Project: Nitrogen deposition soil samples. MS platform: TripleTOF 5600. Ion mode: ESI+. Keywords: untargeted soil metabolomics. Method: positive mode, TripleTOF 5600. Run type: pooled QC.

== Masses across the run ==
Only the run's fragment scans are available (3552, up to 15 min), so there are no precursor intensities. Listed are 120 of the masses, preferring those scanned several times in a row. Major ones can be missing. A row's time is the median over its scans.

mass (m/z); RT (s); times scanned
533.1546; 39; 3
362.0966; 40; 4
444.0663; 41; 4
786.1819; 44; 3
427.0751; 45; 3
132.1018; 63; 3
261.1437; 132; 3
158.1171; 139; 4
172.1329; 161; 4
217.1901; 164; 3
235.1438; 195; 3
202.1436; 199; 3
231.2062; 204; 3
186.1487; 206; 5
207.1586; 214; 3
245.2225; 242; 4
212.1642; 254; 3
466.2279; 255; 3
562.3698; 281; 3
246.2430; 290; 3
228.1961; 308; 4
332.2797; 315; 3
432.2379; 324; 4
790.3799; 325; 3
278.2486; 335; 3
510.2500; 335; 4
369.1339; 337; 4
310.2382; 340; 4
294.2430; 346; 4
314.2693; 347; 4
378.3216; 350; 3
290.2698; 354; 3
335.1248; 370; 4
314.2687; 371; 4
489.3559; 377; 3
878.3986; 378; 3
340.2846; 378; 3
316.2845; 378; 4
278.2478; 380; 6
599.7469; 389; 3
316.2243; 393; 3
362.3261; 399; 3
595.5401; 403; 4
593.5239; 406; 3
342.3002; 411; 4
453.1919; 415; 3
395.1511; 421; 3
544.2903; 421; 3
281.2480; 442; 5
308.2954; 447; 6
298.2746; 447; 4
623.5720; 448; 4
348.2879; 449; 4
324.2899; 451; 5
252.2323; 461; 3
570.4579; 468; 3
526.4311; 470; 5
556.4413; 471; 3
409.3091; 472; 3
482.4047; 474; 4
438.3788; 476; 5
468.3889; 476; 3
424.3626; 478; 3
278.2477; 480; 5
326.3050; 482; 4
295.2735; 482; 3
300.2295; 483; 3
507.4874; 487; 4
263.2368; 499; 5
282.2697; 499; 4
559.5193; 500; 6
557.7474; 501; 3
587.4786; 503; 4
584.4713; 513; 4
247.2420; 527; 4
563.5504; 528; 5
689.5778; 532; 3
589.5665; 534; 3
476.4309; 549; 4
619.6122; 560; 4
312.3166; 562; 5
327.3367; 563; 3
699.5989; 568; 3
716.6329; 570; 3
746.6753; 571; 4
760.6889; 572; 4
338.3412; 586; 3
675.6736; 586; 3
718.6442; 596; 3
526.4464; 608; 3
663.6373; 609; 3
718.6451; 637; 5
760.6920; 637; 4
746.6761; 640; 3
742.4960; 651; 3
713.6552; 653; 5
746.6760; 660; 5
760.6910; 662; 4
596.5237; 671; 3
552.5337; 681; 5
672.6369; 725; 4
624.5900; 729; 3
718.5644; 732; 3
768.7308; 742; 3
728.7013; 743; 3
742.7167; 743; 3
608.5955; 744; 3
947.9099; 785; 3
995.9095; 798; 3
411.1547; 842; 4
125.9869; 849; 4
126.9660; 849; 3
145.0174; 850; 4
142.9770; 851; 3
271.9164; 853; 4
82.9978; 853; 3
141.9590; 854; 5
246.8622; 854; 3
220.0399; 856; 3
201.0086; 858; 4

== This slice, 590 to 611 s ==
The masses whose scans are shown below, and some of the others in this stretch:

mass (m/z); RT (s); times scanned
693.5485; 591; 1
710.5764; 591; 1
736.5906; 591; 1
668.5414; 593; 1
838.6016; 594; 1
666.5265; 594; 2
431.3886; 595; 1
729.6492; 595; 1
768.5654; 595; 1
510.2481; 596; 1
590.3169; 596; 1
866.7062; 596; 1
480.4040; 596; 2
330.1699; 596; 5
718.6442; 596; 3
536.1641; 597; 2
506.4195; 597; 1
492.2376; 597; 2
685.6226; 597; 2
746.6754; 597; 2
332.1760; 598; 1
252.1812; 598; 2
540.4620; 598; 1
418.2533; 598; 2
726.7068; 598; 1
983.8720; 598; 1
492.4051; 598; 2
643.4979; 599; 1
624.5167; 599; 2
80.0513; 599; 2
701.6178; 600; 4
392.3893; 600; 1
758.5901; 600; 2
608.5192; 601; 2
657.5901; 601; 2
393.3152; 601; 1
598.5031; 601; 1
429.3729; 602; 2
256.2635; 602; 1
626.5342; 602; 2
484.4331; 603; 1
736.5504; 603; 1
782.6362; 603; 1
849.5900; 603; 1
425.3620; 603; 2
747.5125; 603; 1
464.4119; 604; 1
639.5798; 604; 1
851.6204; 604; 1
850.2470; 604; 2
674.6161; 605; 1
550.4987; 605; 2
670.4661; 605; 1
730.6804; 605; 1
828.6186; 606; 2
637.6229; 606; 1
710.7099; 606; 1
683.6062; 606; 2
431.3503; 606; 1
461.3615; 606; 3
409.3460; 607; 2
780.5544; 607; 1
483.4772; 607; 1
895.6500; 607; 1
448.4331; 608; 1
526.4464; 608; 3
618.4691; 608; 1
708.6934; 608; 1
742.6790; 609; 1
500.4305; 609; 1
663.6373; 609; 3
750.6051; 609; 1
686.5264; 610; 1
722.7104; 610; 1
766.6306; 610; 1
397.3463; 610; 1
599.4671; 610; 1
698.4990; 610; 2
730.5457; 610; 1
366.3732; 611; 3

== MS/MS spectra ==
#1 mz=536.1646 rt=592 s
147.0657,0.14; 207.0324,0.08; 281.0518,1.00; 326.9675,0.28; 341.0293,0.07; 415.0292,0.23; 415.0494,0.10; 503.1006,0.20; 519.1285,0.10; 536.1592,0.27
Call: Likely siloxane background ion.

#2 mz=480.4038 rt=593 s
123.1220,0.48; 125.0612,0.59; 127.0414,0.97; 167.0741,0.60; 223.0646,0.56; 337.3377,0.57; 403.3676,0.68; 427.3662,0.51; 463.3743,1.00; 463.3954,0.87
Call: Tentative composition C29H54NO4+. A better scan would help confirm this.

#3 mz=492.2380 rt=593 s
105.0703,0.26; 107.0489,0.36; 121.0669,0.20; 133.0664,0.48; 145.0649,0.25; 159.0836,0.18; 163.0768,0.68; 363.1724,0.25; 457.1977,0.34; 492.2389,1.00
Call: Likely formula C29H30O6 ([M+NH4]+, ion C29H34NO6+). A better scan would help confirm this.
Ranked candidates for C29H30O6 [M+NH4]+:
- c1ccc(OCC2CO2)c(Cc2cccc(Cc3ccccc3OCC3CO3)c2OCC2CO2)c1 8%
- CC(c1ccc(OCC2CO2)cc1)(c1ccc(OCC2CO2)cc1)c1ccc(OCC2CO2)cc1 5%
- c1cc(OCC2CO2)ccc1Cc1ccc(Cc2ccc(OCC3CO3)cc2)c(OCC2CO2)c1 3%
- other 84%
Fragment ions:
- 105.0703: C8H9+
- 107.0489: C7H7O+
- 133.0664: C9H9O+
- 145.0649: C10H9O+
- 163.0768: C10H11O2+
- 363.1724: C27H23O+
- 457.1977: C29H29O5+ (loss of H2O + NH3)
- 492.2389: C29H34NO6+ precursor

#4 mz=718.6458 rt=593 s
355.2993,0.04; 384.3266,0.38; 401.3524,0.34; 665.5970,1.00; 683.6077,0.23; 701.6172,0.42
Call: Likely formula C44H80N2O4 ([M+NH4]+, ion C44H84N3O4+).
Fragment ions:
- 384.3266: C26H42NO+
- 401.3524: C26H45N2O+
- 665.5970: C44H77N2O2+ (loss of 2 H2O + NH3)
- 683.6077: C44H79N2O3+ (loss of H2O + NH3)
- 701.6172: C44H81N2O4+ (loss of NH3)

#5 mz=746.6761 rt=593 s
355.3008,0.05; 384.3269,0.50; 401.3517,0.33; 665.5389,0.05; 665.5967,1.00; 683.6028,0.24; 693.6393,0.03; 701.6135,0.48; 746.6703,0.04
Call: Tentative composition C46H88N3O4+. This ion alone may not settle the call.
Fragment ions:
- 355.3008: C25H39O+
- 384.3269: C26H42NO+
- 401.3517: C26H45N2O+
- 665.5967: C44H77N2O2+
- 683.6028: C44H79N2O3+
- 701.6135: C44H81N2O4+ (loss of C2H7N)
- 746.6703: C46H88N3O4+ precursor

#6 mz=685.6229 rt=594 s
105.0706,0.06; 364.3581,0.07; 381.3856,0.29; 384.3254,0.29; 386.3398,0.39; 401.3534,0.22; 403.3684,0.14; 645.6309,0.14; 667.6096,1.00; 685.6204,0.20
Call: Likely formula C44H80N2O3 ([M+H]+, ion C44H81N2O3+). Class: Fatty Acyls.
Ranked candidates for C44H80N2O3 [M+H]+:
- CCCCCCCCCCCCCCCCCC(=O)NCc1cccc(CNC(=O)CCCCCCCCCCC(O)CCCCCC)c1 22%
- CCCCCCCCCCCCCCCCCC(=O)NCc1cccc(CNC(=O)CCCCCCCCCCCCCCCCCO)c1 (in silico) 3%
- other 75%
Fragment ions:
- 105.0706: C8H9+
- 364.3581: C24H46NO+
- 381.3856: C24H49N2O+
- 384.3254: C26H42NO+
- 386.3398: C26H44NO+
- 401.3534: C26H45N2O+
- 403.3684: C26H47N2O+
- 667.6096: C44H79N2O2+ (loss of H2O)
- 685.6204: C44H81N2O3+ precursor

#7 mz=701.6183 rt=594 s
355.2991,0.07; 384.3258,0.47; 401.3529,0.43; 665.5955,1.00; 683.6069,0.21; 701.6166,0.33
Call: Tentatively CCCCCCC(O)CCCCCCCCCCC(=O)NCc1cccc(CNC(=O)CCCCCCCCCCC(O)CCCCCC)c1 or a related isomer (C44H80N2O4, [M+H]+). Class: Fatty Acyls.
Fragment ions:
- 384.3258: C26H42NO+
- 401.3529: C26H45N2O+
- 665.5955: C44H77N2O2+ (loss of 2 H2O)
- 683.6069: C44H79N2O3+ (loss of H2O)
- 701.6166: C44H81N2O4+ precursor

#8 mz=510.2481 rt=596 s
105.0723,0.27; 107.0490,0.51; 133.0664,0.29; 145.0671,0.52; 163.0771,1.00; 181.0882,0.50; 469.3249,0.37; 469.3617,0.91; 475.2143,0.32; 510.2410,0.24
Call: Neutral losses: H2O + NH3 to 475.2143. Formula: undetermined. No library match.

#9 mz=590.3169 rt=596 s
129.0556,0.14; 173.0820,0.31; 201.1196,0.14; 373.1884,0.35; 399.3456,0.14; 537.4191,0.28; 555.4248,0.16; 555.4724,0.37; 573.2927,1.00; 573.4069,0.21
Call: Neutral losses: NH3 to 573.2927. Formula: undetermined. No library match.

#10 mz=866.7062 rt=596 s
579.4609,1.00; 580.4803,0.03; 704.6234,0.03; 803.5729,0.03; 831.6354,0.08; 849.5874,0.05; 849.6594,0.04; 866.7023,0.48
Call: Tentative composition C58H92NO4+. This ion alone may not settle the call.
Fragment ions:
- 579.4609: C42H59O+
- 866.7023: C58H92NO4+ precursor

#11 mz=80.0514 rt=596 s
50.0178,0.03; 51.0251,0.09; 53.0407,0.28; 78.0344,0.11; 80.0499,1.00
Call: The ion is C5H6N+.

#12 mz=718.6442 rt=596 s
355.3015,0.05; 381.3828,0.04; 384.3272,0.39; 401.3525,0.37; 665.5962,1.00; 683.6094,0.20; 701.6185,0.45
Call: Likely formula C44H80N2O4 ([M+NH4]+, ion C44H84N3O4+).
Fragment ions:
- 355.3015: C25H39O+
- 381.3828: C24H49N2O+
- 384.3272: C26H42NO+
- 401.3525: C26H45N2O+
- 665.5962: C44H77N2O2+ (loss of 2 H2O + NH3)
- 683.6094: C44H79N2O3+ (loss of H2O + NH3)
- 701.6185: C44H81N2O4+ (loss of NH3)

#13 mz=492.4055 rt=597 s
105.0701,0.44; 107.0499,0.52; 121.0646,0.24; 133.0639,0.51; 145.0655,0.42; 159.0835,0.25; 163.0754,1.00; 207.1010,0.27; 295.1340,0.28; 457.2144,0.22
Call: Candidate ion formulas, none certain: C30H54NO4+, score 0.55. Top candidate: [M+H]+ of C30H53NO4. Under C30H54NO4+: peaks explained: 207.1010 C12H15O3+, 163.0754 C10H11O2+, 145.0655 C10H9O+, 133.0639 C9H9O+, 121.0646 C8H9O+, 107.0499 C7H7O+, 105.0701 C8H9+. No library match.

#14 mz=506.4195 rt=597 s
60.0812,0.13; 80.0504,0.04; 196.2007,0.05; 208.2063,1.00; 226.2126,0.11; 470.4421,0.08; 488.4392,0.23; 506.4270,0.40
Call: By mass alone: 60.0812 C3H10N+. Candidate ion formulas, none certain: C31H56NO4+, score 0.47. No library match.

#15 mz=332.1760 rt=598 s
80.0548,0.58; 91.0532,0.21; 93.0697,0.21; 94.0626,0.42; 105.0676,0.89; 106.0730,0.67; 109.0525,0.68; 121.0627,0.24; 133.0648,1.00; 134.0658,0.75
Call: Tentative composition C19H24NO4+. What was isolated is the M+2 isotope of that ion.

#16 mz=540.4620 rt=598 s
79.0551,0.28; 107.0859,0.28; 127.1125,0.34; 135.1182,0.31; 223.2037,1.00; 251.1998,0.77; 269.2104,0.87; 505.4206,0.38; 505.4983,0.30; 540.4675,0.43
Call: Likely formula C32H58O5 ([M+NH4]+, ion C32H62NO5+).
Fragment ions:
- 79.0551: C6H7+
- 107.0859: C8H11+
- 127.1125: C8H15O+
- 135.1182: C10H15+
- 223.2037: C15H27O+
- 251.1998: C16H27O2+
- 269.2104: C16H29O3+
- 540.4675: C32H62NO5+ precursor

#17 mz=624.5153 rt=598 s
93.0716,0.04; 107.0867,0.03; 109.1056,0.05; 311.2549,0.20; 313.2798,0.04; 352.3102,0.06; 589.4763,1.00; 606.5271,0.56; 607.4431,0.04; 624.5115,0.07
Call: Tentative composition C37H70NO6+. A better scan would help confirm this.

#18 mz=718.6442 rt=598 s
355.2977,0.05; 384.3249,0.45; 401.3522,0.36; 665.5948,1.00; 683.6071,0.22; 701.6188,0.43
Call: Likely formula C44H80N2O4 ([M+NH4]+, ion C44H84N3O4+).
Fragment ions:
- 401.3522: C26H45N2O+
- 665.5948: C44H77N2O2+ (loss of 2 H2O + NH3)
- 683.6071: C44H79N2O3+ (loss of H2O + NH3)
- 701.6188: C44H81N2O4+ (loss of NH3)

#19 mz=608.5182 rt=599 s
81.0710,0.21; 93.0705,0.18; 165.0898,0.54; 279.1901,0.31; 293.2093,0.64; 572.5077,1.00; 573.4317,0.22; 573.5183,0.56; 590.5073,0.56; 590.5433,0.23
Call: Neutral losses: H2O to 590.5073. By mass alone: 93.0705 C7H9+, 81.0710 C6H9+. Formula: undetermined. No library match.

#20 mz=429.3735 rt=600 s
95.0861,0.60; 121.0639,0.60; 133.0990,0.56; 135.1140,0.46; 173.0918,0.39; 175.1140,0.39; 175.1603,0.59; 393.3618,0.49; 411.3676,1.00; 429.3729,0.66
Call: Tentative composition C29H49O2+. Much of the strong signal is not assigned to this ion.

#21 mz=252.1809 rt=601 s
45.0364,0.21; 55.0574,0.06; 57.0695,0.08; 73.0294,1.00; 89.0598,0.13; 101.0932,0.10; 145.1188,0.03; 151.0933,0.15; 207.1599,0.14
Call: [M+NH4]+ of C11H22O5; best candidate, uncertain: 2-[2-(2-butoxyethoxy)ethoxy]ethyl formate, CCCCOCCOCCOCCOC=O. Class: Carboxylic acids and derivatives.
Ranked candidates for C11H22O5 [M+NH4]+:
- 2-[2-(2-butoxyethoxy)ethoxy]ethyl formate, CCCCOCCOCCOCCOC=O 52%
- other 48%
Fragment ions:
- 57.0695: C4H9+ (loss of C7H17NO5)
- 73.0294: C3H5O2+
- 89.0598: C4H9O2+ (loss of C7H17NO3)
- 207.1599: C10H23O4+ (loss of CH3NO)

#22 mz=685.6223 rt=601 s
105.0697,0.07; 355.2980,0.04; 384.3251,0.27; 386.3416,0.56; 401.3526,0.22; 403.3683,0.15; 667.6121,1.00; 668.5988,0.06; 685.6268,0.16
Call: Likely formula C44H80N2O3 ([M+H]+, ion C44H81N2O3+). Class: Fatty Acyls.
Ranked candidates for C44H80N2O3 [M+H]+:
- CCCCCCCCCCCCCCCCCC(=O)NCc1cccc(CNC(=O)CCCCCCCCCCC(O)CCCCCC)c1 23%
- CCCCCCCCCCCCCCCCCC(=O)NCc1cccc(CNC(=O)CCCCCCCCCCCCCCCCCO)c1 (in silico) 3%
- other 74%
Fragment ions:
- 105.0697: C8H9+
- 384.3251: C26H42NO+
- 386.3416: C26H44NO+
- 401.3526: C26H45N2O+
- 403.3683: C26H47N2O+
- 667.6121: C44H79N2O2+ (loss of H2O)
- 668.5988: C44H78NO3+ (loss of NH3)
- 685.6268: C44H81N2O3+ precursor

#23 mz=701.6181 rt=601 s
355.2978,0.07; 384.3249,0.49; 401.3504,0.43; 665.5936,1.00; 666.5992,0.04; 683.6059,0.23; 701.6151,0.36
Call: Tentatively CCCCCCC(O)CCCCCCCCCCC(=O)NCc1cccc(CNC(=O)CCCCCCCCCCC(O)CCCCCC)c1 or a related isomer (C44H80N2O4, [M+H]+). Class: Fatty Acyls.
Fragment ions:
- 384.3249: C26H42NO+
- 665.5936: C44H77N2O2+ (loss of 2 H2O)
- 683.6059: C44H79N2O3+ (loss of H2O)
- 701.6151: C44H81N2O4+ precursor

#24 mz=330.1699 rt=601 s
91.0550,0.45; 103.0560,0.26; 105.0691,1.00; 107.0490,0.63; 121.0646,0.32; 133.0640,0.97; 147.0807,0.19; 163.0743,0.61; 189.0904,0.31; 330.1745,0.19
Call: Tentatively c1cc(OCC2CO2)ccc1Cc1ccc(OCC2CO2)cc1 or a related isomer (C19H20O4, [M+NH4]+). Class: Benzene and substituted derivatives.
Ranked candidates for C19H20O4 [M+NH4]+:
- c1cc(OCC2CO2)ccc1Cc1ccc(OCC2CO2)cc1 30%
- c1ccc(OCC2CO2)c(Cc2ccccc2OCC2CO2)c1 12%
- c1ccc(OCC2CO2)c(Cc2ccc(OCC3CO3)cc2)c1 7%
- other 51%
Fragment ions:
- 91.0550: C7H7+
- 105.0691: C8H9+
- 107.0490: C7H7O+
- 121.0646: C8H9O+
- 133.0640: C9H9O+ (loss of C10H15NO3)
- 147.0807: C10H11O+ (loss of C9H13NO3)
- 163.0743: C10H11O2+ (loss of C9H13NO2)
- 189.0904: C12H13O2+ (loss of C7H11NO2)

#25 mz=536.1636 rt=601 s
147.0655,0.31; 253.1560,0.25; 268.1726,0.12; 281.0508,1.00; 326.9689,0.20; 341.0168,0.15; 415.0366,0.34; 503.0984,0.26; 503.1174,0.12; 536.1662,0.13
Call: Likely siloxane background ion. A better scan would help confirm this.

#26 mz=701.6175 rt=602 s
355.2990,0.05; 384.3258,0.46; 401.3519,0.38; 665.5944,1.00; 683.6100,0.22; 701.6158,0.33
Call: Tentatively CCCCCCC(O)CCCCCCCCCCC(=O)NCc1cccc(CNC(=O)CCCCCCCCCCC(O)CCCCCC)c1 or a related isomer (C44H80N2O4, [M+H]+). Class: Fatty Acyls.
Fragment ions:
- 384.3258: C26H42NO+
- 401.3519: C26H45N2O+
- 665.5944: C44H77N2O2+ (loss of 2 H2O)
- 683.6100: C44H79N2O3+ (loss of H2O)
- 701.6158: C44H81N2O4+ precursor

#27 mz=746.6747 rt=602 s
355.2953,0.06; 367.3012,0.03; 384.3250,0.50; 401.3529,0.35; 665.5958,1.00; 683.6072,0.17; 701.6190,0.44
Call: Neutral losses: C2H7N to 701.6190. Candidate ion formulas, none certain: C46H88N3O4+, score 0.14. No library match.

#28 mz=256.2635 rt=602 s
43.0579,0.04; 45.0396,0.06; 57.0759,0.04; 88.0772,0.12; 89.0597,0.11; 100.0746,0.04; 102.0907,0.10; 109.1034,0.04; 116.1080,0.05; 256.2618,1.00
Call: The ion is C16H34NO+. Class: Fatty Acyls. Possibly formed in the source.
Fragment ions:
- 88.0772: C4H10NO+ (loss of C12H24)
- 100.0746: C5H10NO+ (loss of C11H24)
- 102.0907: C5H12NO+ (loss of C11H22)
- 116.1080: C6H14NO+ (loss of C10H20)
- 256.2618: C16H34NO+ precursor

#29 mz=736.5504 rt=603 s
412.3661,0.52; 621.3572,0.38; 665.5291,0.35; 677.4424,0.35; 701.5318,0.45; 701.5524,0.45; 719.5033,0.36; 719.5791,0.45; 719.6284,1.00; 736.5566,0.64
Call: Formula: undetermined. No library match.

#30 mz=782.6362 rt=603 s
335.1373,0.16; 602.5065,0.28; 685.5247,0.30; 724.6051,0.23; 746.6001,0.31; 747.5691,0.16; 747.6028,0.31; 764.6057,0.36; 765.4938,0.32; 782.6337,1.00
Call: Neutral losses: H2O + NH3 to 747.6028. Formula: undetermined. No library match.

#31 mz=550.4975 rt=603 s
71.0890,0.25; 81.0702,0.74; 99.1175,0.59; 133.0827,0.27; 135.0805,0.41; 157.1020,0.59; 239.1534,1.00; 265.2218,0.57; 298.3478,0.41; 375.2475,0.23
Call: By mass alone: 157.1020 C12H13+, 99.1175 C7H15+, 81.0702 C6H9+. Formula: undetermined. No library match.

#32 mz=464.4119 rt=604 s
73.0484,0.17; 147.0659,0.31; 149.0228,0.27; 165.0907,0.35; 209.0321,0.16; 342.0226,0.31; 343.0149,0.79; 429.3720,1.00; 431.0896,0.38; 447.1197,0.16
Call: Tentative composition C29H54NO3+. Much of the strong signal is not assigned to this ion.

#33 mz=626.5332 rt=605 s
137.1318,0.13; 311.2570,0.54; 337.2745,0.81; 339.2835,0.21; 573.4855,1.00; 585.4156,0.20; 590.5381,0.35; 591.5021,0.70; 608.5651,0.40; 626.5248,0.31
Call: Likely formula C37H68O6 ([M+NH4]+, ion C37H72NO6+). Class: Glycerolipids.
Ranked candidates for C37H68O6 [M+NH4]+:
- CCCCCCC(O)CC=CCCCCCCCC(=O)OCOC(=O)CCCCCCCC=CCC(O)CCCCCC 6%
- other 94%
Fragment ions:
- 137.1318: C10H17+
- 311.2570: C19H35O3+
- 337.2745: C21H37O3+
- 573.4855: C37H65O4+ (loss of 2 H2O + NH3)
- 591.5021: C37H67O5+ (loss of H2O + NH3)

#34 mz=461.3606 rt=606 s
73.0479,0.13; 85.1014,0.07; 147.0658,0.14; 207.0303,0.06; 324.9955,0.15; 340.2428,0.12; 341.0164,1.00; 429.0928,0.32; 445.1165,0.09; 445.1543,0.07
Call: Likely siloxane background ion.

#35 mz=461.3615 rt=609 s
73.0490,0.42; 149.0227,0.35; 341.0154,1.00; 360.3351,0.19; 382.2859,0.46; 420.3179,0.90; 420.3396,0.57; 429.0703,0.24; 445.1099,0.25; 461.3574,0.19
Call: Likely siloxane background ion. A better scan would help confirm this.

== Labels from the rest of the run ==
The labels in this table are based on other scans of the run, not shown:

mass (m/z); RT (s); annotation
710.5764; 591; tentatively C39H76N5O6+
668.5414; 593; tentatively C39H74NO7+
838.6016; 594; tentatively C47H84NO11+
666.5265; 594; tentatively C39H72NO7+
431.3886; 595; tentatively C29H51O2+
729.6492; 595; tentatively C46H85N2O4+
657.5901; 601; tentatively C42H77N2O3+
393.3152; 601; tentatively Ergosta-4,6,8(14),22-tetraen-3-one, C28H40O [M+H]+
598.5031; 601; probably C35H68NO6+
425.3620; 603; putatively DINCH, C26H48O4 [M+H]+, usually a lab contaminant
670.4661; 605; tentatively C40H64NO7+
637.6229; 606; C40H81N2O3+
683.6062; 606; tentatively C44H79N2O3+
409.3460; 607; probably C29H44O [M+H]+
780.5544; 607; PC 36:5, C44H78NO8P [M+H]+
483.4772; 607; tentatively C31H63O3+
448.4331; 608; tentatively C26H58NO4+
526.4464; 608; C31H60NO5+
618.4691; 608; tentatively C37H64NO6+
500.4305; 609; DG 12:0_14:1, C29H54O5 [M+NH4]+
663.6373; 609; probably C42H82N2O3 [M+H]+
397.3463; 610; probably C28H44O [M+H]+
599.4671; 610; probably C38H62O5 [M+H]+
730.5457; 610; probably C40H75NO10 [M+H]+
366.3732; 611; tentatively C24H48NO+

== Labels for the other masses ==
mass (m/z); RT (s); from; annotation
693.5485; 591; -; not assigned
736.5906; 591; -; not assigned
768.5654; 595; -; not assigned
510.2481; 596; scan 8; not assigned
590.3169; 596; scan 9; not assigned
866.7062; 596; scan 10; tentatively C58H92NO4+
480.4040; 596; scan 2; tentatively C29H54NO4+
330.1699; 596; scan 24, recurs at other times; tentatively c1cc(OCC2CO2)ccc1Cc1ccc(OCC2CO2)cc1 or an isomer, C19H20O4 [M+NH4]+, usually a lab contaminant (perhaps background, or a peak's tail)
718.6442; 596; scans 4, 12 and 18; probably C44H80N2O4 [M+NH4]+
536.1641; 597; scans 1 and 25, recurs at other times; probably a siloxane background ion (perhaps background, or a peak's tail)
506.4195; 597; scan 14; not assigned
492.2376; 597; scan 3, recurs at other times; probably C29H30O6 [M+NH4]+ (perhaps background, or a peak's tail)
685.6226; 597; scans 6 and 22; probably C44H80N2O3 [M+H]+
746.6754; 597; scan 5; tentatively C46H88N3O4+
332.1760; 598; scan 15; perhaps an isotope peak of C19H24NO4+
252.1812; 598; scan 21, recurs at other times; tentatively 2-[2-(2-butoxyethoxy)ethoxy]ethyl formate, C11H22O5 [M+NH4]+, usually a lab contaminant (perhaps background, or a peak's tail)
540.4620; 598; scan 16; probably C32H58O5 [M+NH4]+
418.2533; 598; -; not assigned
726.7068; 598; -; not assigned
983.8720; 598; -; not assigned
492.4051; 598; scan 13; not assigned
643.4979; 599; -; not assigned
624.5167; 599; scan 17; tentatively C37H70NO6+
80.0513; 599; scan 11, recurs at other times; probably C5H6N+ (perhaps background, or a peak's tail)
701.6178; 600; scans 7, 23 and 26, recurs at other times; tentatively CCCCCCC(O)CCCCCCCCCCC(=O)NCc1cccc(CNC(=O)CCCCCCCCCCC(O)CCCCCC)c1 or an isomer, C44H80N2O4 [M+H]+, usually a lab contaminant (perhaps background, or a peak's tail)
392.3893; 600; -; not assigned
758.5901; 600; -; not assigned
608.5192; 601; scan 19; not assigned
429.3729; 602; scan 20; tentatively C29H49O2+ (the spectrum may be mixed)
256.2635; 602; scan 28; C16H34NO+
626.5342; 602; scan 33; probably C37H68O6 [M+NH4]+
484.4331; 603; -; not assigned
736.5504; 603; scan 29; not assigned
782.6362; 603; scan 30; not assigned
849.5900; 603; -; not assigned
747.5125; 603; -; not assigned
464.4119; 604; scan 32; tentatively C29H54NO3+ (the spectrum may be mixed)
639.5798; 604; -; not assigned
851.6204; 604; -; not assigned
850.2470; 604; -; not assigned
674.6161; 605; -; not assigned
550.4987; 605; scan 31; not assigned
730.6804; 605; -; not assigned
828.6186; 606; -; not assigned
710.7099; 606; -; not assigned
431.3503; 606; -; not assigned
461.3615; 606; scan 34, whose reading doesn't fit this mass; not assigned
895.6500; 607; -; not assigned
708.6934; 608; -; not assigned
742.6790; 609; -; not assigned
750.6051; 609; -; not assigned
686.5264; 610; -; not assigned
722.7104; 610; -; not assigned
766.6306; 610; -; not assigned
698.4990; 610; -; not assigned